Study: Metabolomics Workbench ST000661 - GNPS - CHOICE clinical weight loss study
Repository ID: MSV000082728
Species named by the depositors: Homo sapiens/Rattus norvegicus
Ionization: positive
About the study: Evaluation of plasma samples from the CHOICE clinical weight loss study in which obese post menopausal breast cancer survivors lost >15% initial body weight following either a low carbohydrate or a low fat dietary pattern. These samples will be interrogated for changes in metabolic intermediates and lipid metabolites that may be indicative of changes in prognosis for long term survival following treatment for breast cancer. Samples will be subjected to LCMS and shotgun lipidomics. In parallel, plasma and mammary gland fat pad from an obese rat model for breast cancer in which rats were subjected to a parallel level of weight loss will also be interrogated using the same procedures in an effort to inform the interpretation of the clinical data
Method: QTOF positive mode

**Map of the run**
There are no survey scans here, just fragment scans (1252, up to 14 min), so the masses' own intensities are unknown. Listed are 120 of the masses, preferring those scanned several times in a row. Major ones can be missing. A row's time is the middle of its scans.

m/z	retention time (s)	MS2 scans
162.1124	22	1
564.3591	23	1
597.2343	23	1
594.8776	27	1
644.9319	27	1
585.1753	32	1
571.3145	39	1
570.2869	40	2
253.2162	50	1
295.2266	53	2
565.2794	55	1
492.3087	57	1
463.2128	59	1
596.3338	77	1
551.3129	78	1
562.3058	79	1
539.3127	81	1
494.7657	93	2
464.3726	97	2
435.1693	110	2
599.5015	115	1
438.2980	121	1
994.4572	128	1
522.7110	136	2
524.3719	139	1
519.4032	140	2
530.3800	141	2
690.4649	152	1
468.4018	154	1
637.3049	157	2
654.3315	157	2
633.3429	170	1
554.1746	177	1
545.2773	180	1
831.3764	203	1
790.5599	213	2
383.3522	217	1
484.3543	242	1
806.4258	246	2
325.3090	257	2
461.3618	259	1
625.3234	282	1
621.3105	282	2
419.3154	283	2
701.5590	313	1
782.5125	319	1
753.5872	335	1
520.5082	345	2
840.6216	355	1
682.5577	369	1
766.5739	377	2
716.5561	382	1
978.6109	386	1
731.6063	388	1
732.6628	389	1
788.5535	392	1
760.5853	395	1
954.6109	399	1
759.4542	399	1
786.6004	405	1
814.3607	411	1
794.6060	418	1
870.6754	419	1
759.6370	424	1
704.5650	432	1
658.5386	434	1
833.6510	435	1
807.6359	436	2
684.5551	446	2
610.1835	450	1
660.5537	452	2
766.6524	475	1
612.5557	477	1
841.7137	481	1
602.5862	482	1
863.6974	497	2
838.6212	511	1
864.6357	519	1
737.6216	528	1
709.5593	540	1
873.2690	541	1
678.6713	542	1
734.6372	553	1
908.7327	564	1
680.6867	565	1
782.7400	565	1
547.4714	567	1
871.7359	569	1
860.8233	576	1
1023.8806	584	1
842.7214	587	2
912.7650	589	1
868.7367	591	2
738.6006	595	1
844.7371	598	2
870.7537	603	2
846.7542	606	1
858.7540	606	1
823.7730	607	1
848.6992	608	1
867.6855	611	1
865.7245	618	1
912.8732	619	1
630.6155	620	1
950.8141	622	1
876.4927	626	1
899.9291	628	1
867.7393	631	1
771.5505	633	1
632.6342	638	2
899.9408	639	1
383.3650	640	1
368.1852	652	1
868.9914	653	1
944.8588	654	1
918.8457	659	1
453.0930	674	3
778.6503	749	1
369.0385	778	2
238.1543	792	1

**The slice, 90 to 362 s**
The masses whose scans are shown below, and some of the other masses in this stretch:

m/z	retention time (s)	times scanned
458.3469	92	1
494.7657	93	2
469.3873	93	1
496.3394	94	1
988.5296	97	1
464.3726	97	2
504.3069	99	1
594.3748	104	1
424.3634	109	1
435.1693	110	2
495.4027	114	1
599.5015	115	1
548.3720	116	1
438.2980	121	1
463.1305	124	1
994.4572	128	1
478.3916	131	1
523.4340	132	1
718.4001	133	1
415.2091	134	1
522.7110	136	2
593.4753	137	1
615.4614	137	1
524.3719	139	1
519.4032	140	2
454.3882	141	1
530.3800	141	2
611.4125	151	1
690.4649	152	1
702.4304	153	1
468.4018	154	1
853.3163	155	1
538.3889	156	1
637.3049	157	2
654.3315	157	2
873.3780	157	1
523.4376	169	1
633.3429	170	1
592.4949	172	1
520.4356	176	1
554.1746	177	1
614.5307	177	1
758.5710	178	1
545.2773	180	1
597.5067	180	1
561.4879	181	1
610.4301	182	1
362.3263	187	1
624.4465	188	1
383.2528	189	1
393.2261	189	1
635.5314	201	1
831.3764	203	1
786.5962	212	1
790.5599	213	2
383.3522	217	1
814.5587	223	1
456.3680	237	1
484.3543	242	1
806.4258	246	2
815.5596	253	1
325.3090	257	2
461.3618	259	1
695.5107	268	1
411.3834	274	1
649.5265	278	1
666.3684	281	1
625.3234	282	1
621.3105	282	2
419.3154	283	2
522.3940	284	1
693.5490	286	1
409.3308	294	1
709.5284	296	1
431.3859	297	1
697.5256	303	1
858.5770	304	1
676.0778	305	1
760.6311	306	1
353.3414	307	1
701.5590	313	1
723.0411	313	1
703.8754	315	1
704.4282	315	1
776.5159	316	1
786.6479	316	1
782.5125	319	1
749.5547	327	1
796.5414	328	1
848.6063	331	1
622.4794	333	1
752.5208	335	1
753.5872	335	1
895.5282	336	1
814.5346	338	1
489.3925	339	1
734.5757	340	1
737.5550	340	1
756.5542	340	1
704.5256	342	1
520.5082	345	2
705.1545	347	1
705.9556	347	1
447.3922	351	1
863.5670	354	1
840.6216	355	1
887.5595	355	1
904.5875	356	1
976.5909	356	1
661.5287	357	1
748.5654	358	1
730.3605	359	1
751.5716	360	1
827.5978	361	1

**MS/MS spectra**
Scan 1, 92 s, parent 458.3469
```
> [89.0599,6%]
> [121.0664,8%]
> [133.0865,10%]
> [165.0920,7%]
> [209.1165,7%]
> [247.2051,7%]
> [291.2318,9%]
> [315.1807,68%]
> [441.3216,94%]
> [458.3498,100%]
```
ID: C25H48NO6+; most likely C25H44O6 as [M+NH4]+. No structure assigned. Class: Benzene and substituted derivatives.
Assigned peaks: m/z 209.1165 C12H17O3+; m/z 247.2051 C17H27O+; m/z 315.1807 C16H27O6+; m/z 441.3216 C25H45O6+ (NH3 lost); m/z 458.3498 C25H48NO6+ precursor
Candidates for C25H44O6 [M+NH4]+, with the chance of each: 0.50 CCCCCCC(C)(C)c1ccc(OCCOCCOCCOCCOCCO)cc1; 0.06 CCCCCCCCCc1ccc(OCCOCCOCCOCCOCCO)cc1; 0.04 CCC(C)CCC(CC)c1ccc(OCCOCCOCCOCCOCCO)cc1; 0.04 CCCCCC(C)(CC)c1ccc(OCCOCCOCCOCCOCCO)cc1; 0.36 something else

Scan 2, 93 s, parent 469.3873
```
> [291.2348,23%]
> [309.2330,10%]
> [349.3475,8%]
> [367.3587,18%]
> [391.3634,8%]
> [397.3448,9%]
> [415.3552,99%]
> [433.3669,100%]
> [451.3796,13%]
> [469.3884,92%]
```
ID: C28H53O5+; most likely C28H52O5 as [M+H]+. No structure assigned.
Assigned peaks: m/z 349.3475 C24H45O+; m/z 367.3587 C24H47O2+; m/z 397.3448 C28H45O+; m/z 415.3552 C28H47O2+ (3 H2O lost); m/z 433.3669 C28H49O3+ (2 H2O lost); m/z 451.3796 C28H51O4+ (H2O lost); m/z 469.3884 C28H53O5+ precursor

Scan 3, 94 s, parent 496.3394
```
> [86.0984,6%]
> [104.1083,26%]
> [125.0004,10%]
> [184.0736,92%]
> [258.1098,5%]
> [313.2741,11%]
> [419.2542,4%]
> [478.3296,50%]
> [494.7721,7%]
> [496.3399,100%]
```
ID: [M+H]+ of LPC 16:0, C24H50NO7P (rule-based lipid annotation).
Assigned peaks: m/z 125.0004 C2H6O4P+; m/z 184.0736 C5H15NO4P+; m/z 258.1098 C8H21NO6P+; m/z 313.2741 C19H37O3+; m/z 419.2542 C21H40O6P+; m/z 478.3296 C24H49NO6P+ (H2O lost); m/z 496.3399 C24H51NO7P+ precursor

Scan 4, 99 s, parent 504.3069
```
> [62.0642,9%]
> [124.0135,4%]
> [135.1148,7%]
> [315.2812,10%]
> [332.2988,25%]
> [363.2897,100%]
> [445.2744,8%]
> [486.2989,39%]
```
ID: LPE 20:3, C25H46NO7P, [M+H]+; lysophosphatidylethanolamine by its class-specific fragments. The chain is known only by its carbons and double bonds.
Assigned peaks: m/z 363.2897 C23H39O3+; m/z 486.2989 C25H45NO6P+ (H2O lost)

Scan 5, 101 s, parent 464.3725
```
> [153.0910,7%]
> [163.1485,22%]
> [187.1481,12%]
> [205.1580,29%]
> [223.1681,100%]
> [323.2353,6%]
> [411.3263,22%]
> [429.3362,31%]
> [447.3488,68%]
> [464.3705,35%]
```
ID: Best ion formula, uncertain: C28H50NO4+.
Assigned peaks: m/z 153.0910 C9H13O2+; m/z 163.1485 C12H19+; m/z 187.1481 C14H19+; m/z 205.1580 C14H21O+; m/z 223.1681 C14H23O2+; m/z 411.3263 C28H43O2+ (2 H2O + NH3 lost); m/z 429.3362 C28H45O3+ (H2O + NH3 lost); m/z 447.3488 C28H47O4+ (NH3 lost); m/z 464.3705 C28H50NO4+ precursor

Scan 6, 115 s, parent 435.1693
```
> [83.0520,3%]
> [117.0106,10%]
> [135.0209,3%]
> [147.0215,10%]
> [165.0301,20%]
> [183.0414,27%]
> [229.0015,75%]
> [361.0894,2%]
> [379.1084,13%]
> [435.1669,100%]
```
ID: C19H33O7P2+; most likely C19H32O7P2 as [M+H]+. No structure assigned. Class: Benzene and substituted derivatives.
Assigned peaks: m/z 135.0209 C4H8O3P+; m/z 147.0215 C5H8O3P+; m/z 165.0301 C5H10O4P+; m/z 229.0015 C5H11O6P2+; m/z 379.1084 C15H25O7P2+ (C4H8 lost); m/z 435.1669 C19H33O7P2+ precursor
Candidates for C19H32O7P2 [M+H]+, with the chance of each: 0.20 CC(C)(C)c1ccc(OP2OCC(CO)(COP(O)O)CO2)c(C(C)(C)C)c1 (in silico); 0.80 something else

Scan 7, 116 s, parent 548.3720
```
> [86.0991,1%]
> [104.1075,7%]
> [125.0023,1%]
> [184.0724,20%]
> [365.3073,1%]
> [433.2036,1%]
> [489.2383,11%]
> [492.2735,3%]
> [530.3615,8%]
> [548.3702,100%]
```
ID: [M+H]+ of LPC 20:2, C28H54NO7P (rule-based lipid annotation).
Assigned peaks: m/z 104.1075 C5H14NO+; m/z 184.0724 C5H15NO4P+; m/z 530.3615 C28H53NO6P+ (H2O lost); m/z 548.3702 C28H55NO7P+ precursor

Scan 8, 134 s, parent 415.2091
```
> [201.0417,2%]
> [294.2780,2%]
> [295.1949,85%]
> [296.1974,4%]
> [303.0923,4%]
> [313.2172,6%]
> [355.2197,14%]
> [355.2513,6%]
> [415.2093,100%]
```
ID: The ion is C22H32NaO6+. Another ion of the same compound would help confirm this.

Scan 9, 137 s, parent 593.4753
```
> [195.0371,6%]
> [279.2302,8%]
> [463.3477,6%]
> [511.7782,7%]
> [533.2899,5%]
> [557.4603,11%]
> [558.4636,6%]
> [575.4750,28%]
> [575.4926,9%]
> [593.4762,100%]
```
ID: Best ion formula, uncertain: C36H65O6+. This scan alone may not settle the call.

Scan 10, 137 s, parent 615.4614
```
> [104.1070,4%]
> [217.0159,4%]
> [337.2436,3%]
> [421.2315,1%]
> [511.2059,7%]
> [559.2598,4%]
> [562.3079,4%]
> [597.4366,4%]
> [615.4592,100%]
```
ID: Best ion formula, uncertain: C36H64NaO6+. Another ion of the same compound would help confirm this.

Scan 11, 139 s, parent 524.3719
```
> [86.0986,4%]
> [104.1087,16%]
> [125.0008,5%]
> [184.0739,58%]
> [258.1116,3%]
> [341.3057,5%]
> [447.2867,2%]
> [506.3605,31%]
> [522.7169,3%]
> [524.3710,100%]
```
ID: Lipid LPC 18:0 (C26H54NO7P, [M+H]+), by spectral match. Branching and the place of the chain on the backbone are not determined. Compound class: lysophosphatidylcholine.
Assigned peaks: m/z 184.0739 C5H15NO4P+; m/z 341.3057 C21H41O3+; m/z 447.2867 C23H44O6P+; m/z 506.3605 C26H53NO6P+ (H2O lost); m/z 524.3710 C26H55NO7P+ precursor

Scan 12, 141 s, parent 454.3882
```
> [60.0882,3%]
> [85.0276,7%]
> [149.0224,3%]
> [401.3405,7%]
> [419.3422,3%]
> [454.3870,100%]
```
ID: Best ion formula, uncertain: C27H52NO4+.
Assigned peaks: m/z 85.0276 C4H5O2+; m/z 401.3405 C27H45O2+ (2 H2O + NH3 lost); m/z 454.3870 C27H52NO4+ precursor

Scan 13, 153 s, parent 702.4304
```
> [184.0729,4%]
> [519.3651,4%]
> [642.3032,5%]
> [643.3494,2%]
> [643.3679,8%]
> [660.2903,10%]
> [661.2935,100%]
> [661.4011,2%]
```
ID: Best ion formula, uncertain: C34H66NNaO10P+. Another ion of the same compound would help confirm this. Much of the strong signal is not assigned to this ion.

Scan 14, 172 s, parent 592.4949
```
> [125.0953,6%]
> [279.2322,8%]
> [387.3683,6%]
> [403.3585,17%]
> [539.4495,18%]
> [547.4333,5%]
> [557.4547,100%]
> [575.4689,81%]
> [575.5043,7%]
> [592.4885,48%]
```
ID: C36H66NO5+; most likely C36H62O5 as [M+NH4]+. No structure assigned.
Assigned peaks: m/z 125.0953 C8H13O+; m/z 279.2322 C18H31O2+; m/z 403.3585 C27H47O2+; m/z 547.4333 C34H59O5+ (C2H7N lost); m/z 557.4547 C36H61O4+ (H2O + NH3 lost); m/z 575.4689 C36H63O5+ (NH3 lost); m/z 592.4885 C36H66NO5+ precursor

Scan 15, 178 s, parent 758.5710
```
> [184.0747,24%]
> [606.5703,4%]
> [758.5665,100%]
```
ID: C42H81NO8P+; most likely C42H80NO8P as [M+H]+. No structure assigned. This scan alone may not settle the call.
Assigned peaks: m/z 184.0747 C12H10NO+; m/z 758.5665 C42H81NO8P+ precursor

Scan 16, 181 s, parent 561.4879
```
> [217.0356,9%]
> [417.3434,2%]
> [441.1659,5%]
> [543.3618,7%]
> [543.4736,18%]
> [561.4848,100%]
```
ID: Best ion formula, uncertain: C36H65O4+. This scan alone may not settle the call.

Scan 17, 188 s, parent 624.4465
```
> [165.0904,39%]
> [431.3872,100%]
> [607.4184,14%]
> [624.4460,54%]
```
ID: C35H62NO8+; most likely C35H58O8 as [M+NH4]+. No structure assigned. Class: Prenol lipids.
Assigned peaks: m/z 165.0904 C10H13O2+; m/z 431.3872 C29H51O2+; m/z 607.4184 C35H59O8+ (NH3 lost); m/z 624.4460 C35H62NO8+ precursor
Candidates for C35H58O8 [M+NH4]+, with the chance of each: 0.23 Cc1c(C)c2c(c(C)c1OC1OC(C(=O)O)C(O)C(O)C1O)CCC(C)(CCCC(C)CCCC(C)CCCC(C)C)O2 (in silico); 0.77 something else

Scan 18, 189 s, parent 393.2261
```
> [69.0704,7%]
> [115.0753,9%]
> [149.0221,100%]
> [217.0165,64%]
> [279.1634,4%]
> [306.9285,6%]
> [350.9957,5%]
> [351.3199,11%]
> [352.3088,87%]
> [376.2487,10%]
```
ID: Fragments with one fitting formula: 115.0753 C6H11O2+, 69.0704 C5H9+. No confident formula. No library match.

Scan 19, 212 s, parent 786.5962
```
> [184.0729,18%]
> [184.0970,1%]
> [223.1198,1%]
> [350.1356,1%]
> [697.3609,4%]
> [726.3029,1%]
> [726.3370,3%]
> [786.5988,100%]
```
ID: Lipid: PC 36:2 (C44H84NO8P, [M+H]+). Sum composition; the individual chains are not resolved.
Assigned peaks: m/z 184.0729 C5H15NO4P+; m/z 184.0970 C9H14NO3+; m/z 350.1356 C14H25NO7P+; m/z 786.5988 C44H85NO8P+ precursor

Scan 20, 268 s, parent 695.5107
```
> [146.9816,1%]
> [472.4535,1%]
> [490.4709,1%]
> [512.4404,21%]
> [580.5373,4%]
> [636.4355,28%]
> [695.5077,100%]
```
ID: Lipid SM 32:2;O2 (C37H73N2O6P, [M+Na]+); chains and positions are not fixed.
Assigned peaks: m/z 636.4355 C34H64NNaO6P+ (C3H9N lost); m/z 695.5077 C37H73N2NaO6P+ precursor

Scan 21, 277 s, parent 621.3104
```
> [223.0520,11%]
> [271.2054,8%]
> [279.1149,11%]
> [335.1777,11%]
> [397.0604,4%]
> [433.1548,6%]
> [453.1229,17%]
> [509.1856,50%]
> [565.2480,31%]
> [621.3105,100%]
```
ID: C33H51O7P2+; most likely C33H50O7P2 as [M+H]+. No structure assigned. Class: Benzene and substituted derivatives.
Assigned peaks: m/z 223.0520 C11H12O3P+; m/z 271.2054 C19H27O+; m/z 279.1149 C15H20O3P+; m/z 397.0604 C17H19O7P2+; m/z 433.1548 C19H31O7P2+; m/z 453.1229 C21H27O7P2+; m/z 509.1856 C25H35O7P2+; m/z 565.2480 C29H43O7P2+ (C4H8 lost); m/z 621.3105 C33H51O7P2+ precursor

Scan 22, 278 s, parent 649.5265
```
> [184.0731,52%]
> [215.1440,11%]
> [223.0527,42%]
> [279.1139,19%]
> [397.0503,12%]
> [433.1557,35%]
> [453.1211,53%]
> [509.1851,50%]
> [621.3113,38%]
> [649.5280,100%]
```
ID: SM 30:0;O2, C35H73N2O6P, [M+H]+; sphingomyelin by its class-specific fragments. Sum composition; the individual chains are not resolved.
Assigned peaks: m/z 184.0731 C5H15NO4P+; m/z 215.1440 C15H19O+; m/z 223.0527 C11H12O3P+; m/z 649.5280 C35H74N2O6P+ precursor

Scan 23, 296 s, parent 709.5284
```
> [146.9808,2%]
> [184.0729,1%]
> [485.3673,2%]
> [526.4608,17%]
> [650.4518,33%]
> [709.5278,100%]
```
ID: Lipid SM 33:2;O2 (C38H75N2O6P, [M+Na]+); chains and positions are not fixed.
Assigned peaks: m/z 650.4518 C35H66NNaO6P+ (C3H9N lost); m/z 709.5278 C38H75N2NaO6P+ precursor

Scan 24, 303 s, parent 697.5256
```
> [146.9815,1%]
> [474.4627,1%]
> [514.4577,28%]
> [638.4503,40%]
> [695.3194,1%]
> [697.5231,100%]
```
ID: Lipid SM 32:1;O2 (C37H75N2O6P, [M+Na]+); chains and positions are not fixed.
Assigned peaks: m/z 514.4577 C32H61NNaO2+; m/z 638.4503 C34H66NNaO6P+ (C3H9N lost); m/z 697.5231 C37H75N2NaO6P+ precursor

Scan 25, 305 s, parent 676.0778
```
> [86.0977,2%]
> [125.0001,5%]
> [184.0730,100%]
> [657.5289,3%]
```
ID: Formula candidates: C20H28N3O19P2+, score 0.67. The first would be C20H27N3O19P2 as [M+H]+. Assuming C20H28N3O19P2+: assigned ions: 184.0730 C5H15NO4P+, 125.0001 C2H6O4P+. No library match.

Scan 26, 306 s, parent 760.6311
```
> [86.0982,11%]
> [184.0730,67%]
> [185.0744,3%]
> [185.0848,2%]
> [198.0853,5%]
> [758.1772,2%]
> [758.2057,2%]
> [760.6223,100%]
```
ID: The ion is C42H87N3O6P+.
Assigned peaks: m/z 184.0730 C5H15NO4P+

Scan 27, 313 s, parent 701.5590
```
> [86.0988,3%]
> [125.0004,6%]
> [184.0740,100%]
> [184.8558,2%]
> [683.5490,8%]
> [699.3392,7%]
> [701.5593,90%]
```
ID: Fragments are those of a sphingomyelin. Mass fits SM 34:2;O2, C39H77N2O6P, as [M+H]+. Sum composition; the individual chains are not resolved.
Assigned peaks: m/z 125.0004 C2H6O4P+; m/z 184.0740 C5H15NO4P+; m/z 683.5490 C39H76N2O5P+ (H2O lost); m/z 701.5593 C39H78N2O6P+ precursor

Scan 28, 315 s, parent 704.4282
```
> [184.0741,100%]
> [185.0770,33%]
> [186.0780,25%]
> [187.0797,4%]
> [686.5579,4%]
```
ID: Best ion formula, uncertain: C39H63NO8P+.
Assigned peaks: m/z 184.0741 C5H15NO4P+

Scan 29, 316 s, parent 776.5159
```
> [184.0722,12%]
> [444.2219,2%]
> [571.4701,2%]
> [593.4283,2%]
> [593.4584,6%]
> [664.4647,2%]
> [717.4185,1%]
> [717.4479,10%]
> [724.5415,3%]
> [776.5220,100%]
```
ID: Best ion formula, uncertain: C42H76NNaO8P+. Class: Glycerophospholipids.
Assigned peaks: m/z 593.4584 C39H61O4+; m/z 664.4647 C36H68NNaO6P+; m/z 717.4479 C39H67NaO8P+ (C3H9N lost); m/z 776.5220 C42H76NNaO8P+ precursor

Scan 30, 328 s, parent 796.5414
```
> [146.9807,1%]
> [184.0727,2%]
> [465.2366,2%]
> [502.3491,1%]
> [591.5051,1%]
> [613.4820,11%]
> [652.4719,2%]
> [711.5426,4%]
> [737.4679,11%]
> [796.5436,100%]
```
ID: Lipid PC 34:2;O (C42H80NO9P, [M+Na]+); chains and positions are not fixed.
Assigned peaks: m/z 146.9807 C2H5NaO4P+; m/z 465.2366 C23H39NaO6P+; m/z 652.4719 C37H67NO6P+; m/z 796.5436 C42H80NNaO9P+ precursor

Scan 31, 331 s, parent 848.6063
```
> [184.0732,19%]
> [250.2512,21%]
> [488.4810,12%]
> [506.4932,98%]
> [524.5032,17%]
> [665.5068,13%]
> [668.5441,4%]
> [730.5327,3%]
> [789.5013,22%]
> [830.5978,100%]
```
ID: C45H86NO13+; most likely C45H85NO13 as [M+H]+. No structure assigned. Class: Sphingolipids.
Assigned peaks: m/z 488.4810 C33H62NO+; m/z 506.4932 C33H64NO2+; m/z 524.5032 C33H66NO3+; m/z 668.5441 C39H74NO7+; m/z 830.5978 C45H84NO12+ (H2O lost)

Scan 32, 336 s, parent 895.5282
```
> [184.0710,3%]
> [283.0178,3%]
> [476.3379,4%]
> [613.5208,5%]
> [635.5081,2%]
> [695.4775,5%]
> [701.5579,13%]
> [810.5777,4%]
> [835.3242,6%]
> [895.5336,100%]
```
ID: Likely the lipid PI 37:4 (C46H81O13P, [M+Na]+). Another ion of the same compound would help confirm this.
Assigned peaks: m/z 283.0178 C6H13NaO9P+; m/z 613.5208 C40H69O4+; m/z 635.5081 C35H71O9+; m/z 895.5336 C46H81NaO13P+ precursor

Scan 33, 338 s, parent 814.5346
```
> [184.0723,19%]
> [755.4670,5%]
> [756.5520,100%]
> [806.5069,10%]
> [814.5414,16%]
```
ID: Best ion formula, uncertain: C45H78NNaO8P+. Another ion of the same compound would help confirm this.

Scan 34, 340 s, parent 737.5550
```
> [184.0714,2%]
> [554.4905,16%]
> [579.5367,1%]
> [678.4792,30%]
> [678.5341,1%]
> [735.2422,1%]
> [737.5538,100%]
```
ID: The ion is C40H79N2NaO6P+.

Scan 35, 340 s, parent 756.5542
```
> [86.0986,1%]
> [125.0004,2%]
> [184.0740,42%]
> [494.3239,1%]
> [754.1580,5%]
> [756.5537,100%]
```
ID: Lipid: PC 34:3 (C42H78NO8P, [M+H]+). Only the total of carbons and double bonds is known.
Assigned peaks: m/z 125.0004 C2H6O4P+; m/z 184.0740 C5H15NO4P+; m/z 756.5537 C42H79NO8P+ precursor

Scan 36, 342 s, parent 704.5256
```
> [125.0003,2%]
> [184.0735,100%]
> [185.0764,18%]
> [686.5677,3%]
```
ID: PC 30:1, C38H74NO8P, [M+H]+; phosphatidylcholine by its class-specific fragments. Only the total of carbons and double bonds is known.
Assigned peaks: m/z 184.0735 C5H15NO4P+

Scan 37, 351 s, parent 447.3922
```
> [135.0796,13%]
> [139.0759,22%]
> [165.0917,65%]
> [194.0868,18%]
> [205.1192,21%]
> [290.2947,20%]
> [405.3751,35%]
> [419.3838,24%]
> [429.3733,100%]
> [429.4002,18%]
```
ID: Fragments with one fitting formula: 165.0917 C10H13O2+, 139.0759 C8H11O2+. No confident formula. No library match.

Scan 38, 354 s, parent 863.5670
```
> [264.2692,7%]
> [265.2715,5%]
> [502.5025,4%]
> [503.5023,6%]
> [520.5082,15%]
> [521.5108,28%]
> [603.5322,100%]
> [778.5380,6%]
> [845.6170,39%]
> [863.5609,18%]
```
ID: A weak lead: PI 36:2, C45H83O13P, [M+H]+.
Assigned peaks: m/z 603.5322 C39H71O4+; m/z 863.5609 C45H84O13P+ precursor

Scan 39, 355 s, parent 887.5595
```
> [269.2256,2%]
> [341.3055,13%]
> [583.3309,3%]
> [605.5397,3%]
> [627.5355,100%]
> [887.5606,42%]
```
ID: C47H84O13P+; most likely C47H83O13P as [M+H]+. No structure assigned. Class: Glycerophospholipids.
Assigned peaks: m/z 341.3055 C21H41O3+; m/z 627.5355 C41H71O4+; m/z 887.5606 C47H84O13P+ precursor

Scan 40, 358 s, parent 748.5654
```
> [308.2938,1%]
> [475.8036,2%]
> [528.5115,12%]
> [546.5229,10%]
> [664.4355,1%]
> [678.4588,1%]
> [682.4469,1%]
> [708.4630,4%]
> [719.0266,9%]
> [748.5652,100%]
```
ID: Best ion formula, uncertain: C44H79NO6P+. This scan alone may not settle the call.

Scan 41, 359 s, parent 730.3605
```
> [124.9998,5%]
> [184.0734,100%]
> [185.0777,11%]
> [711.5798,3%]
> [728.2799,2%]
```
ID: Formula candidates: C33H57NNaO15+, score 0.38. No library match.

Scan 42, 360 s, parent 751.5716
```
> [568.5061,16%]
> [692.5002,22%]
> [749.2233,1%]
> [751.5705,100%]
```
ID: C41H81N2NaO6P+; most likely C41H81N2O6P as [M+Na]+. No structure assigned. Class: Sphingolipids.
Assigned peaks: m/z 692.5002 C38H72NNaO6P+ (C3H9N lost); m/z 751.5705 C41H81N2NaO6P+ precursor

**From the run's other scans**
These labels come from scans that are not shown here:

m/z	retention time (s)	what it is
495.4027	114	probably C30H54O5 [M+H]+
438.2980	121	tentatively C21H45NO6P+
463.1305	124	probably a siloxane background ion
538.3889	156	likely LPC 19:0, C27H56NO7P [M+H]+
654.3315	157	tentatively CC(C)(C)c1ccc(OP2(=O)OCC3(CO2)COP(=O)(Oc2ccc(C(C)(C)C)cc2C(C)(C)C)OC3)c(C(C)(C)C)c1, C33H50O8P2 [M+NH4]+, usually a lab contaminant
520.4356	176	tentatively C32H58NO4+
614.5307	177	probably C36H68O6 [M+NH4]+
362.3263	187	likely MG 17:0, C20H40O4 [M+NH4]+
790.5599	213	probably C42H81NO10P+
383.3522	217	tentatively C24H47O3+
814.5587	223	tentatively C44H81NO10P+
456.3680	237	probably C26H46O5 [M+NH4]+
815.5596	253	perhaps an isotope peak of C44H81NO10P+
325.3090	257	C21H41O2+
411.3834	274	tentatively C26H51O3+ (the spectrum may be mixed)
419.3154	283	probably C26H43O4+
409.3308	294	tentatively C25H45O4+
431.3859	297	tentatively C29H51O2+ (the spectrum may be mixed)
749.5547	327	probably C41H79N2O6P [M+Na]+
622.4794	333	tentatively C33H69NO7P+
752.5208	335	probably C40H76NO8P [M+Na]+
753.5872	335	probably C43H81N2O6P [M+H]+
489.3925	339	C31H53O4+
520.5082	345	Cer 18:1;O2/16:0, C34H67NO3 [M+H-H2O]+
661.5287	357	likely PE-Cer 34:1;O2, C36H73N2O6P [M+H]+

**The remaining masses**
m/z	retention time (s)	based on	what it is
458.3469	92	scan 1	probably C25H44O6 [M+NH4]+
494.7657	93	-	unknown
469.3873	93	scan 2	probably C28H52O5 [M+H]+
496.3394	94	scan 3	LPC 16:0, C24H50NO7P [M+H]+
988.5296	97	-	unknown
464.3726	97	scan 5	tentatively C28H50NO4+
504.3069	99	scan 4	LPE 20:3, C25H46NO7P [M+H]+
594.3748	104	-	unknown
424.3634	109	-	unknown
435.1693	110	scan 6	probably C19H32O7P2 [M+H]+
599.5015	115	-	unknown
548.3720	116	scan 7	LPC 20:2, C28H54NO7P [M+H]+
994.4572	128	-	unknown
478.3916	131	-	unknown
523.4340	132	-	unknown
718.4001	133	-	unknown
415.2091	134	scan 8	probably C22H32NaO6+
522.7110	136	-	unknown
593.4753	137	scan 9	tentatively C36H65O6+
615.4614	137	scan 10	tentatively C36H64NaO6+
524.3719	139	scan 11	putatively LPC 18:0, C26H54NO7P [M+H]+
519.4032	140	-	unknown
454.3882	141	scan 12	tentatively C27H52NO4+
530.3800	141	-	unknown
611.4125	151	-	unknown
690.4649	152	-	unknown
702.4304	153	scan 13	tentatively C34H66NNaO10P+ (the spectrum may be mixed)
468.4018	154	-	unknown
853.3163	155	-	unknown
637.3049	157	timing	probably [M+H]+ of the molecule that gives 654.3315 (C33H50O8P2), usually a lab contaminant
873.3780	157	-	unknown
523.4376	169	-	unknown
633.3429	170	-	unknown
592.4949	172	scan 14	probably C36H62O5 [M+NH4]+
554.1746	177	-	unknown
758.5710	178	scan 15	probably C42H80NO8P [M+H]+
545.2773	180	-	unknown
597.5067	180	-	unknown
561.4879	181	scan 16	tentatively C36H65O4+
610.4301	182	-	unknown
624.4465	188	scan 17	probably C35H58O8 [M+NH4]+
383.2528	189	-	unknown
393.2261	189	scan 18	unknown
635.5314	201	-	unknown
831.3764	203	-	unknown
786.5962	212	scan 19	PC 36:2, C44H84NO8P [M+H]+
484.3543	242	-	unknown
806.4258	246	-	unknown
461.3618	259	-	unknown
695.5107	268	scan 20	SM 32:2;O2, C37H73N2O6P [M+Na]+
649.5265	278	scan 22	SM 30:0;O2, C35H73N2O6P [M+H]+
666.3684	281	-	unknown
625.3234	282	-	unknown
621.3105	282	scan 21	probably C33H50O7P2 [M+H]+
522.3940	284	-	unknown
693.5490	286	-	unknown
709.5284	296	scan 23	SM 33:2;O2, C38H75N2O6P [M+Na]+
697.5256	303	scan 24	SM 32:1;O2, C37H75N2O6P [M+Na]+
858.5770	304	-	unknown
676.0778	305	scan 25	unknown
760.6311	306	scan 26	C42H87N3O6P+
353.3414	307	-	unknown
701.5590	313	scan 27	SM 34:2;O2, C39H77N2O6P [M+H]+
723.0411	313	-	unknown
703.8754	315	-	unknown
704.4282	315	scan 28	tentatively C39H63NO8P+
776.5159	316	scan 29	tentatively C42H76NNaO8P+
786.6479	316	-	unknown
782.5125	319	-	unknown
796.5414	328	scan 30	PC 34:2;O, C42H80NO9P [M+Na]+
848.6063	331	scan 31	probably C45H85NO13 [M+H]+
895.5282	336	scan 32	likely PI 37:4, C46H81O13P [M+Na]+
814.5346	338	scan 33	tentatively C45H78NNaO8P+
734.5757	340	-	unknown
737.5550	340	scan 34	probably C40H79N2NaO6P+
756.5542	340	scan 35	PC 34:3, C42H78NO8P [M+H]+
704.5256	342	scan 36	PC 30:1, C38H74NO8P [M+H]+
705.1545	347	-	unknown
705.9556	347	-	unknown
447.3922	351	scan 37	unknown
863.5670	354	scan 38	tentatively PI 36:2, C45H83O13P [M+H]+
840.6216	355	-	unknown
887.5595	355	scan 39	probably C47H83O13P [M+H]+
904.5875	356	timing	probably [M+NH4]+ of the molecule that gives 887.5595 (C47H83O13P)
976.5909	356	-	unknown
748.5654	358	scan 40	tentatively C44H79NO6P+
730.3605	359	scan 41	unknown
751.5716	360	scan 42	probably C41H81N2O6P [M+Na]+
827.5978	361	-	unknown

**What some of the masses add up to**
- At 157 s, 2 masses probably come from one molecule, tentatively CC(C)(C)c1ccc(OP2(=O)OCC3(CO2)COP(=O)(Oc2ccc(C(C)(C)C)cc2C(C)(C)C)OC3)c(C(C)(C)C)c1 (C33H50O8P2), usually a lab contaminant: 654.3315 [M+NH4]+ and 637.3049 [M+H]+.
- At 355 s, 2 masses probably come from one molecule, C47H83O13P: 887.5595 [M+H]+ and 904.5875 [M+NH4]+.